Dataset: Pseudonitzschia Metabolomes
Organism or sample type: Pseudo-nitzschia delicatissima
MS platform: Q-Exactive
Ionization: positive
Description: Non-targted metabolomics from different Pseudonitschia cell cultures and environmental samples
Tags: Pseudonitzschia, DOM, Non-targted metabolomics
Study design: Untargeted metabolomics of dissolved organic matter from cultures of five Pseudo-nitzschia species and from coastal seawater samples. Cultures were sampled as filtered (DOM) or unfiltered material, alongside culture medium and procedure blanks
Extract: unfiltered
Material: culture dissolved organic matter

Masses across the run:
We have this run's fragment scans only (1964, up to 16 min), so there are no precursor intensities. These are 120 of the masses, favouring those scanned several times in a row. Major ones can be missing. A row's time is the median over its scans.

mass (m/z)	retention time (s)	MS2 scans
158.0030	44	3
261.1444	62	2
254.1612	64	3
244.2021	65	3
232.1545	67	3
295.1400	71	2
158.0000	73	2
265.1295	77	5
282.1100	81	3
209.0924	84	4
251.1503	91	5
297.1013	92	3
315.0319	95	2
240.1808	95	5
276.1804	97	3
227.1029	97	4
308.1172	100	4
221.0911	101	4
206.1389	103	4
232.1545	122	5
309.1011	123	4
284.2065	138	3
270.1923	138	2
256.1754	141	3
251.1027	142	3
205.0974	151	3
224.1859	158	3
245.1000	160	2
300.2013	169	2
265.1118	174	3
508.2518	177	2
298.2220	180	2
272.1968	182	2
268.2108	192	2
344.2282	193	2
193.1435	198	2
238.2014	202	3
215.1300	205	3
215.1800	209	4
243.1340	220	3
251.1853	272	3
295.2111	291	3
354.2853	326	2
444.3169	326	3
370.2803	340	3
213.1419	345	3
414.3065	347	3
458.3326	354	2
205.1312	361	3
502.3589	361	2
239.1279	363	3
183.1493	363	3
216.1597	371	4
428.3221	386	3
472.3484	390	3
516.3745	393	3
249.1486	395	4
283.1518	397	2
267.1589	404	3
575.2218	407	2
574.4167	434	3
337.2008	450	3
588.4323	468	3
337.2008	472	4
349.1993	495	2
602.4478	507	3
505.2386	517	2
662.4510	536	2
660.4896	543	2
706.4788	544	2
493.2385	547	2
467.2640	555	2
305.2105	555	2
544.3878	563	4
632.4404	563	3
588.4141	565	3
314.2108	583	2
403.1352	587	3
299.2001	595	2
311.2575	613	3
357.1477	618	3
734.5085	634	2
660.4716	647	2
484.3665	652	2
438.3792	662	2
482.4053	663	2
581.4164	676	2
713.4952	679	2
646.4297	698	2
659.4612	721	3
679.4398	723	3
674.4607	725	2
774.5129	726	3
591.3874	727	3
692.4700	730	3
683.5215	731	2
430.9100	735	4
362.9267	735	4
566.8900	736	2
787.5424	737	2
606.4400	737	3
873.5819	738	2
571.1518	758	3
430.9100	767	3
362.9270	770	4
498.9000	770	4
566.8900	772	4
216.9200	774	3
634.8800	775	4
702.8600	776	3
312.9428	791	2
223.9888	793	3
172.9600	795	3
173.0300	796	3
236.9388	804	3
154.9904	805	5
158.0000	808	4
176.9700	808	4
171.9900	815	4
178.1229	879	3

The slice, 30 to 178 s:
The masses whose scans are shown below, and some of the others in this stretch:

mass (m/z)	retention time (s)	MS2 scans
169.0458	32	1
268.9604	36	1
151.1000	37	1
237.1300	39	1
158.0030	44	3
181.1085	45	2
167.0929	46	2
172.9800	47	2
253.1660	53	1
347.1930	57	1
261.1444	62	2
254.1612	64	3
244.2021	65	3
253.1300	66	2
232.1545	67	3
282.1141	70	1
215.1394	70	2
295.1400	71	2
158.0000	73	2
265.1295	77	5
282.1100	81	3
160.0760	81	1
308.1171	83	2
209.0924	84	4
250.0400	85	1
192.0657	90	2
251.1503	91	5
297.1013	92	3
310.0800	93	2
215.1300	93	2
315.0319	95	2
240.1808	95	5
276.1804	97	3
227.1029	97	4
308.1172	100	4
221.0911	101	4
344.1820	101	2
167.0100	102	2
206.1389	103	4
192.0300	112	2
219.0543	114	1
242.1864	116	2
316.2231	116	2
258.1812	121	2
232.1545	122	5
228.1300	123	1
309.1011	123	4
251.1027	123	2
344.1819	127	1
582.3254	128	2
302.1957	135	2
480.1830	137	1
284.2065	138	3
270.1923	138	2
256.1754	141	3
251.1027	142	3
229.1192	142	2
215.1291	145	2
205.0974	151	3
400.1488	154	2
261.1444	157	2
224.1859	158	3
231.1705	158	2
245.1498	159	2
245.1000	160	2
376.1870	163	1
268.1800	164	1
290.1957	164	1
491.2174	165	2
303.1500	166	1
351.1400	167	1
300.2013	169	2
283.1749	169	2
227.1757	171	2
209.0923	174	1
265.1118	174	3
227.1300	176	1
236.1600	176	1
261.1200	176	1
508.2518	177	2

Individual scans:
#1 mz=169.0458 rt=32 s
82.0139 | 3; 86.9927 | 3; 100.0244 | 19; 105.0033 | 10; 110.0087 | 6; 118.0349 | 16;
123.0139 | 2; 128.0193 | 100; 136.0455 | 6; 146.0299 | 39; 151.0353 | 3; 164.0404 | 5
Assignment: Likely magnesium adduct ion: MgC5H9N2O3+.

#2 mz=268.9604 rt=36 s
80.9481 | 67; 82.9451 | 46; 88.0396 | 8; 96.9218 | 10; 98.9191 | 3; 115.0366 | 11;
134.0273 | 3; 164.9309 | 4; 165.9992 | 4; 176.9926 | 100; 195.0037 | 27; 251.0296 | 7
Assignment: Likely inorganic or metal-containing ion.

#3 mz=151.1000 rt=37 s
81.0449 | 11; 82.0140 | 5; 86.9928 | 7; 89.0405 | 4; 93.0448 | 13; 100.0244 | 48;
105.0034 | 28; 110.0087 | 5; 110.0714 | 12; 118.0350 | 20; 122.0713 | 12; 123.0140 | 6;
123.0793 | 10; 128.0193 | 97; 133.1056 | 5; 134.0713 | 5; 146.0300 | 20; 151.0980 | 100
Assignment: Low-mass fragments fit 81.0449 C4H5N2+.

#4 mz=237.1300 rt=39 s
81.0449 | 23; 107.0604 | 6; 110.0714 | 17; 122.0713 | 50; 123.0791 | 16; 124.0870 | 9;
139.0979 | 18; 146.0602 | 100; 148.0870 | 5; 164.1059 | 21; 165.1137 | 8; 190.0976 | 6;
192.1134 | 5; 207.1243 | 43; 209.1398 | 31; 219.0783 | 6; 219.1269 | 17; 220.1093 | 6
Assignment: Not annotated.

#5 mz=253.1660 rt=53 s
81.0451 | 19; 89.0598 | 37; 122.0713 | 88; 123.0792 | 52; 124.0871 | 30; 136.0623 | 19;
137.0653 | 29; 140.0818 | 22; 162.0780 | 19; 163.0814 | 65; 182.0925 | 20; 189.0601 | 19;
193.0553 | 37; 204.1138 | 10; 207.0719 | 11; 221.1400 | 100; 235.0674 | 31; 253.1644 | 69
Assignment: Ion formula probably C12H21N4O2+.
Fragment ions:
81.0451: C4H5N2+
122.0713: C6H8N3+
123.0792: C6H9N3+•
124.0871: C6H10N3+
136.0623: C7H8N2O+•
140.0818: C6H10N3O+
162.0780: C9H10N2O+•
182.0925: C8H12N3O2+
204.1138: C11H14N3O+
253.1644: C12H21N4O2+ precursor

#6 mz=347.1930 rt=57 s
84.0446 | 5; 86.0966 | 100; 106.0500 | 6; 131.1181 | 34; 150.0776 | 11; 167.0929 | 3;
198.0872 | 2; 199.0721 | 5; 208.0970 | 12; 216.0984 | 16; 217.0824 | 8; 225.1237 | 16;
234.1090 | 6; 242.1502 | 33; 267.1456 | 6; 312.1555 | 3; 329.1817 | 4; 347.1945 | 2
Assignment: [M+H]+ of C14H26N4O6; a weak lead is Ile-Gln-Ser, CCC(C)C(N)C(=O)NC(CCC(N)=O)C(=O)NC(CO)C(=O)O or something close to it. Class: Polypeptides.
Fragment ions:
84.0446: C4H6NO+
86.0966: C5H12N+
106.0500: C3H8NO3+
131.1181: C6H15N2O+
199.0721: C8H11N2O4+
208.0970: C11H14NO3+
216.0984: C8H14N3O4+
217.0824: C8H13N2O5+
225.1237: C11H17N2O3+
234.1090: C8H16N3O5+
242.1502: C11H20N3O3+
267.1456: C12H19N4O3+
329.1817: C14H25N4O5+
347.1945: C14H27N4O6+ precursor
Structure candidates for C14H26N4O6 [M+H]+, most likely first:
Ile-Gln-Ser, CCC(C)C(N)C(=O)NC(CCC(N)=O)C(=O)NC(CO)C(=O)O, p=0.20
Leu-Gln-Ser, CC(C)CC(N)C(=O)NC(CCC(N)=O)C(=O)NC(CO)C(=O)O, p=0.12
something else, p=0.68

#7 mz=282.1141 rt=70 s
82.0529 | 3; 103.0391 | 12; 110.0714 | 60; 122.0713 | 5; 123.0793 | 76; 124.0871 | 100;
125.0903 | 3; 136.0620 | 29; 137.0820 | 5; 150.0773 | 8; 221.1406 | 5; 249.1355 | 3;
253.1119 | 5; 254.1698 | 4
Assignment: Low-mass fragments fit 150.0773 C6H8N5+, 136.0620 C5H6N5+, 103.0391 C4H7O3+. Possible markers: 136.0620 (protonated adenine).

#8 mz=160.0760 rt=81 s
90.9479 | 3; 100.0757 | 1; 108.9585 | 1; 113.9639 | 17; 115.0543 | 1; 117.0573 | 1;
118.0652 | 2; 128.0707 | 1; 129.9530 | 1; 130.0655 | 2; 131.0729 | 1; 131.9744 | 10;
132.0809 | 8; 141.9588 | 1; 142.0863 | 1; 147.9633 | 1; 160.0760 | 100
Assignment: Ion formula probably C10H10NO+. This spectrum alone may not be enough to confirm it.

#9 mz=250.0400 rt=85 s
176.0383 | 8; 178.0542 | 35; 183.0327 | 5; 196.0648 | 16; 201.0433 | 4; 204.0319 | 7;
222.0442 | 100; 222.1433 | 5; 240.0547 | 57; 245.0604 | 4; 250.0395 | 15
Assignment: Likely calcium adduct ion: CaC10H12NO4+.

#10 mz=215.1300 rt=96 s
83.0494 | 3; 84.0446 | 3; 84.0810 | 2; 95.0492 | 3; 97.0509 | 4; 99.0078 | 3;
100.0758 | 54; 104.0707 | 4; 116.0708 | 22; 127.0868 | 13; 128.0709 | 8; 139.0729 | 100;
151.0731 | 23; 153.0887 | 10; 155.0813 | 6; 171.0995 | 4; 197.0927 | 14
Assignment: Not annotated.

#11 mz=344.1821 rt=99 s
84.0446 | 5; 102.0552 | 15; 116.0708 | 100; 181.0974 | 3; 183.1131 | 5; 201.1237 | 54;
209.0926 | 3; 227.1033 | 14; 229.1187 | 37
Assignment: [M+H]+ of C15H25N3O6; a weak lead is Val-Glu-Pro, CC(C)C(N)C(=O)NC(CCC(=O)O)C(=O)N1CCCC1C(=O)O or something close to it. Class: Carboxylic acids and derivatives.
Fragment ions:
84.0446: C4H6NO+
102.0552: C4H8NO2+
116.0708: C5H10NO2+
183.1131: C9H15N2O2+
201.1237: C9H17N2O3+
227.1033: C10H15N2O4+
229.1187: C10H17N2O4+

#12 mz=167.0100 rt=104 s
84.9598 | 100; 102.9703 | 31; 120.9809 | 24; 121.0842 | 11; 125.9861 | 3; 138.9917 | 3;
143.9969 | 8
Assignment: Likely calcium adduct ion: CaC3H8N2O2Na+.

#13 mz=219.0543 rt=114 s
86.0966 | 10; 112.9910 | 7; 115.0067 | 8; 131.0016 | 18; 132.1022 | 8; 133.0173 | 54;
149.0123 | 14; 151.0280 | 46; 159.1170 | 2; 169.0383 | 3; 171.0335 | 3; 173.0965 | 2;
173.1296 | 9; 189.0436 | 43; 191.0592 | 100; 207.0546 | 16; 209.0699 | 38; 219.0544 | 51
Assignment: Likely calcium adduct ion: CaC7H15O5+.

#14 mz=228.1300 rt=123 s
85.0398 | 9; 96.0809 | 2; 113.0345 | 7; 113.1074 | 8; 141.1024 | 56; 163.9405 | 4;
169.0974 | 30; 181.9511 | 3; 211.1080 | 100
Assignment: Low-mass fragments fit 113.1074 C6H13N2+.

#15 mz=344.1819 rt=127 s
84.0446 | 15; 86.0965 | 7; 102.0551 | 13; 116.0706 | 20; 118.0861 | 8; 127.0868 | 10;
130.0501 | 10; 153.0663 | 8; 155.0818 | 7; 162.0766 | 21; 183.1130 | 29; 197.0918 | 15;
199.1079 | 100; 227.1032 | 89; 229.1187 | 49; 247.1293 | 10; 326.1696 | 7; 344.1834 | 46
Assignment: [M+H]+ of C15H25N3O6; a weak lead is Pro-Glu-Val, CC(C)C(NC(=O)C(CCC(=O)O)NC(=O)C1CCCN1)C(=O)O or something close to it. Class: Carboxylic acids and derivatives.
Fragment ions:
84.0446: C4H6NO+
86.0965: C5H12N+
102.0551: C4H8NO2+
116.0706: C5H10NO2+
118.0861: C5H12NO2+
127.0868: C6H11N2O+
130.0501: C5H8NO3+
153.0663: C7H9N2O2+
155.0818: C7H11N2O2+
162.0766: C6H12NO4+
183.1130: C9H15N2O2+
197.0918: C9H13N2O3+
199.1079: C9H15N2O3+
227.1032: C10H15N2O4+
229.1187: C10H17N2O4+
247.1293: C10H19N2O5+
344.1834: C15H26N3O6+ precursor
Structure candidates for C15H25N3O6 [M+H]+, most likely first:
Pro-Glu-Val, CC(C)C(NC(=O)C(CCC(=O)O)NC(=O)C1CCCN1)C(=O)O, p=0.43
something else, p=0.57

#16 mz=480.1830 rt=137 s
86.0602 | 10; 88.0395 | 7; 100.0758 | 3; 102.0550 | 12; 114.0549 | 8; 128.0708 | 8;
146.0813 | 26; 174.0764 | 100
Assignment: Candidate ion formulas, none certain: C18H30N3O12+ 0.82. The first would be C18H29N3O12 as [M+H]+. If C18H30N3O12+: fragment formulas: 174.0764 C7H12NO4+, 146.0813 C6H12NO3+, 128.0708 C6H10NO2+, 114.0549 C5H8NO2+, 102.0550 C4H8NO2+, 88.0395 C3H6NO2+, 86.0602 C4H8NO+.

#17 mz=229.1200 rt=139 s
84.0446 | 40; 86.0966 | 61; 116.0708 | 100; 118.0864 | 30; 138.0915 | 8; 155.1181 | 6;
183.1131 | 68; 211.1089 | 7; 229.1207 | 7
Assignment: Low-mass fragments fit 155.1181 C8H15N2O+, 138.0915 C8H12NO+, 118.0864 C5H12NO2+, 116.0708 C5H10NO2+, 86.0966 C5H12N+, 84.0446 C4H6NO+. Possible markers: 86.0966 (leucine or isoleucine immonium), 84.0446 (glutamate or glutamine fragment).

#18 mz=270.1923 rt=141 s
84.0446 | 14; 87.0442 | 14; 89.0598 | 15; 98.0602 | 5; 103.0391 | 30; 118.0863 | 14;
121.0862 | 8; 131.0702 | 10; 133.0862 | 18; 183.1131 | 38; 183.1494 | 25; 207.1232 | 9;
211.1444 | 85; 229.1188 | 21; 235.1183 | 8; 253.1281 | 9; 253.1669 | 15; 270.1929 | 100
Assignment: Ion formula probably C12H24N5O2+.
Fragment ions:
84.0446: C4H6NO+
87.0442: C4H7O2+
98.0602: C5H8NO+
118.0863: C5H12NO2+
183.1131: C9H15N2O2+
183.1494: C10H19N2O+
211.1444: C11H19N2O2+
253.1669: C12H21N4O2+
270.1929: C12H24N5O2+ precursor
Structure candidates for C12H23N5O2 [M+H]+, most likely first:
cyclo(L-Leu-Arg), CC(C)CC1NC(=O)C(CCCNC(=N)N)NC1=O, p=0.30
CCC(C)C1NC(=O)C(CCCNC(=N)N)NC1=O (in silico), p=0.05
something else, p=0.65

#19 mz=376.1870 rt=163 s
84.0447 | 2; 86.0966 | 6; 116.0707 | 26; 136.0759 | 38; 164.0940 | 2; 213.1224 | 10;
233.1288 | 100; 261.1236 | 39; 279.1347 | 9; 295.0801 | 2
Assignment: Likely Pro-Tyr-Pro, O=C(NC(Cc1ccc(O)cc1)C(=O)N1CCCC1C(=O)O)C1CCCN1 or a close isomer (C19H25N3O5, [M+H]+).
Fragment ions:
86.0966: C5H12N+
116.0707: C5H10NO2+
136.0759: C8H10NO+
233.1288: C13H17N2O2+
261.1236: C14H17N2O3+
279.1347: C14H19N2O4+

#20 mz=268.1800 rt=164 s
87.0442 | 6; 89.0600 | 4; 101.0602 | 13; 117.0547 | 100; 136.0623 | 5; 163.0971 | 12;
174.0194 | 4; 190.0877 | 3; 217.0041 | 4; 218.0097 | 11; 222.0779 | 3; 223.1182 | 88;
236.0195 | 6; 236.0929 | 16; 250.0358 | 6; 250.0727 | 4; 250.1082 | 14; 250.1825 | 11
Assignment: No confident match or formula.

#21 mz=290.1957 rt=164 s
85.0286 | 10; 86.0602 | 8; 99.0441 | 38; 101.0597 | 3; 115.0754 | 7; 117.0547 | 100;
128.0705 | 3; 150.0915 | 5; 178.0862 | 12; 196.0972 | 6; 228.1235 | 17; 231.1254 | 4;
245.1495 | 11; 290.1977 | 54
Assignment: Ion formula probably C14H28NO5+.
Fragment ions:
85.0286: C4H5O2+
86.0602: C4H8NO+
99.0441: C5H7O2+
115.0754: C6H11O2+
117.0547: C5H9O3+
150.0915: C9H12NO+
228.1235: C11H18NO4+
290.1977: C14H28NO5+ precursor

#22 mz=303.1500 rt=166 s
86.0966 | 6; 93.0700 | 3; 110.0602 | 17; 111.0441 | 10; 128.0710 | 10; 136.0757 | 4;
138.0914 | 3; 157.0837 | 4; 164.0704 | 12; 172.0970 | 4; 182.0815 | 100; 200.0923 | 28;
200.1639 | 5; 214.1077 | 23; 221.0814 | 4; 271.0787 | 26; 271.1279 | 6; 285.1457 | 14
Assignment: Low-mass fragments fit 128.0710 C6H10NO2+, 110.0602 C6H8NO+, 86.0966 C5H12N+.

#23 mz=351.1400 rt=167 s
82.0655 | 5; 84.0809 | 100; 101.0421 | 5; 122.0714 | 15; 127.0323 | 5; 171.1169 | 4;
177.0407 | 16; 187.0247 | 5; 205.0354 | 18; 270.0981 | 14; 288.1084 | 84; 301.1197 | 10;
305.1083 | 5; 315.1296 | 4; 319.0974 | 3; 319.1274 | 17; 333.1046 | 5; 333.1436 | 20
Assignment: Low-mass fragments fit 122.0714 C6H8N3+, 84.0809 C5H10N+. Possible markers: 84.0809 (lysine or pipecolate immonium).

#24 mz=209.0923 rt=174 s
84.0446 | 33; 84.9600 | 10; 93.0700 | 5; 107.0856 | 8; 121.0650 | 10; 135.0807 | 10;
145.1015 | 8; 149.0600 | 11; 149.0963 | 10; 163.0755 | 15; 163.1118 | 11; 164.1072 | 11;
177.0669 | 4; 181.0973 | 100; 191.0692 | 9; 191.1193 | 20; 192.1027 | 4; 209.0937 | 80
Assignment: Ion C10H13N2O3+, likely [M+H]+ of C10H12N2O3; structure open.
Fragment ions:
84.0446: C4H6NO+
93.0700: C7H9+
107.0856: C8H11+
121.0650: C8H9O+
135.0807: C9H11O+
149.0600: C9H9O2+
177.0669: C9H9N2O2+
181.0973: C9H13N2O2+
209.0937: C10H13N2O3+ precursor

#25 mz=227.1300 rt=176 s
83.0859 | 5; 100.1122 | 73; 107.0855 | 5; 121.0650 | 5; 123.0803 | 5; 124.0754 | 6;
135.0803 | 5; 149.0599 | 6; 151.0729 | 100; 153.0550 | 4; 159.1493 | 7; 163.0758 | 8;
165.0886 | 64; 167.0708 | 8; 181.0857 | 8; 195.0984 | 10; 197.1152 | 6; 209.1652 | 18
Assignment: Low-mass fragments fit 167.0708 C9H11O3+, 107.0855 C8H11+, 100.1122 C6H14N+.

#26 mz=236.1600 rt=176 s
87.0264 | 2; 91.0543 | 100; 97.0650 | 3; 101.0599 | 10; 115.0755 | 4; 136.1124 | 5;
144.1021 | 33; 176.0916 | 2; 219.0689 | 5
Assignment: Low-mass fragments fit 144.1021 C7H14NO2+, 101.0599 C5H9O2+. Candidate ion formulas, none certain: C9H22N3O4+ 0.13.

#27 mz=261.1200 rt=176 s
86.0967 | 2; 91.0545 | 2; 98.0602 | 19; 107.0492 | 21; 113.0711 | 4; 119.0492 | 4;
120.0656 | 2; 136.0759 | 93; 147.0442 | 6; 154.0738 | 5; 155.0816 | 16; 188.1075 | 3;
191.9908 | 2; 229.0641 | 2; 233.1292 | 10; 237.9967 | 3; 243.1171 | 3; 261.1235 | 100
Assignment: Low-mass fragments fit 155.0816 C7H11N2O2+, 136.0759 C8H10NO+, 107.0492 C7H7O+, 98.0602 C5H8NO+. Possible markers: 136.0759 (tyrosine immonium).

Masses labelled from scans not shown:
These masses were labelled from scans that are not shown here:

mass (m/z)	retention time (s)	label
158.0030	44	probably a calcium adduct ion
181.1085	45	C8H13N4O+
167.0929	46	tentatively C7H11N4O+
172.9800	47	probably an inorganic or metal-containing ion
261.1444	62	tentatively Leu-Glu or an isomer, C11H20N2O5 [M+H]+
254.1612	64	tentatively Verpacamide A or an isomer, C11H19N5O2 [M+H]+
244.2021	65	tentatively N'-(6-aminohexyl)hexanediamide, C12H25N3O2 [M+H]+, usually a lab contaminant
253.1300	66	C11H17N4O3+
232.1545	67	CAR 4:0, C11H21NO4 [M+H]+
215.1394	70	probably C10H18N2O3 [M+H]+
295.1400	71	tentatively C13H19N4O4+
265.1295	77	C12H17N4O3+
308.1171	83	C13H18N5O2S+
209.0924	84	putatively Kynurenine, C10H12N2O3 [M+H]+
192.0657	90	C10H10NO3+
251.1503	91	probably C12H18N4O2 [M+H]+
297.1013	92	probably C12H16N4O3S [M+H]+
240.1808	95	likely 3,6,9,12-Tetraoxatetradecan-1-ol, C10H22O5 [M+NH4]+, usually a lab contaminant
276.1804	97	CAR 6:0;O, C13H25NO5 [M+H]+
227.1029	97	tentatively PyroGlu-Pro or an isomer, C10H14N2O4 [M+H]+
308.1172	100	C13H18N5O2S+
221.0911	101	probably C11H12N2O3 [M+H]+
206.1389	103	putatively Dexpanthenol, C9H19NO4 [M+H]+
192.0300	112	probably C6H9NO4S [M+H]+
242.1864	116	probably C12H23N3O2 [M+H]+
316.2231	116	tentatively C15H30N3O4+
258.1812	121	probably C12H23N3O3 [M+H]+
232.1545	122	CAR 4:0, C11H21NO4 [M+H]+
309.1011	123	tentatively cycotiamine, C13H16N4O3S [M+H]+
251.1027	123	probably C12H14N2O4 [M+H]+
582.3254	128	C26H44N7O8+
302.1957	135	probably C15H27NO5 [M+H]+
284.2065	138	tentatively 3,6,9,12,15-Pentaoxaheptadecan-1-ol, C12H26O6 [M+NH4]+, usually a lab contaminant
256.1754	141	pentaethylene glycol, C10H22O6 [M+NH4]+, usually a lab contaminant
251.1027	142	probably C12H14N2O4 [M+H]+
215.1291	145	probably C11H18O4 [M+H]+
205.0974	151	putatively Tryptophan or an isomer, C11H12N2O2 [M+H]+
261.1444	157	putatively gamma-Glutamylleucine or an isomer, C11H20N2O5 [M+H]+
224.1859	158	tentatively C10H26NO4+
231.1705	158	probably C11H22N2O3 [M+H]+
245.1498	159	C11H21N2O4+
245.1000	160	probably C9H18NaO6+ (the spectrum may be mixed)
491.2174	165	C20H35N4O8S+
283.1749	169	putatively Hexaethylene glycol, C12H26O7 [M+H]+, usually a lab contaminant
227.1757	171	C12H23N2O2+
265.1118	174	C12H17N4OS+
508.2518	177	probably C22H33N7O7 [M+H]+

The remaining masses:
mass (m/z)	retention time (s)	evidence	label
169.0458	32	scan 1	probably a magnesium adduct ion
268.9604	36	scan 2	probably an inorganic or metal-containing ion
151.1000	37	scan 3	unassigned
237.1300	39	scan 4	unassigned
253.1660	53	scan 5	tentatively C12H21N4O2+
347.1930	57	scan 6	tentatively Ile-Gln-Ser or an isomer, C14H26N4O6 [M+H]+
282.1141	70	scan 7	unassigned
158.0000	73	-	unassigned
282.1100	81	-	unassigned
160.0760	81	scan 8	tentatively C10H10NO+
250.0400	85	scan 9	probably a calcium adduct ion
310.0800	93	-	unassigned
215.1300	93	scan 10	unassigned
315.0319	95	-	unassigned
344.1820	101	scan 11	tentatively Val-Glu-Pro or an isomer, C15H25N3O6 [M+H]+
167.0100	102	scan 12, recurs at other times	probably a calcium adduct ion (perhaps background, or a peak's tail)
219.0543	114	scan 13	probably a calcium adduct ion
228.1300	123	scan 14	unassigned
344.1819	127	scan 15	tentatively Pro-Glu-Val or an isomer, C15H25N3O6 [M+H]+
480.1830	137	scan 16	unassigned
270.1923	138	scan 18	tentatively C12H24N5O2+
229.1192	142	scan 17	unassigned
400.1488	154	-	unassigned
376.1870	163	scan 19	likely Pro-Tyr-Pro or an isomer, C19H25N3O5 [M+H]+
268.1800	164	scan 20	unassigned
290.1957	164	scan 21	tentatively C14H28NO5+
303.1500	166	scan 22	unassigned
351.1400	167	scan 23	unassigned
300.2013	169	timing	probably [M+NH4]+ of the molecule that gives 283.1749 (putatively Hexaethylene glycol), usually a lab contaminant
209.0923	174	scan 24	probably C10H12N2O3 [M+H]+
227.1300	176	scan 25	unassigned
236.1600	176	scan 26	unassigned
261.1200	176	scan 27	unassigned

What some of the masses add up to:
- At 169 s, 2 masses probably come from one molecule, putatively Hexaethylene glycol (C12H26O7), usually a lab contaminant: 283.1749 [M+H]+ and 300.2013 [M+NH4]+.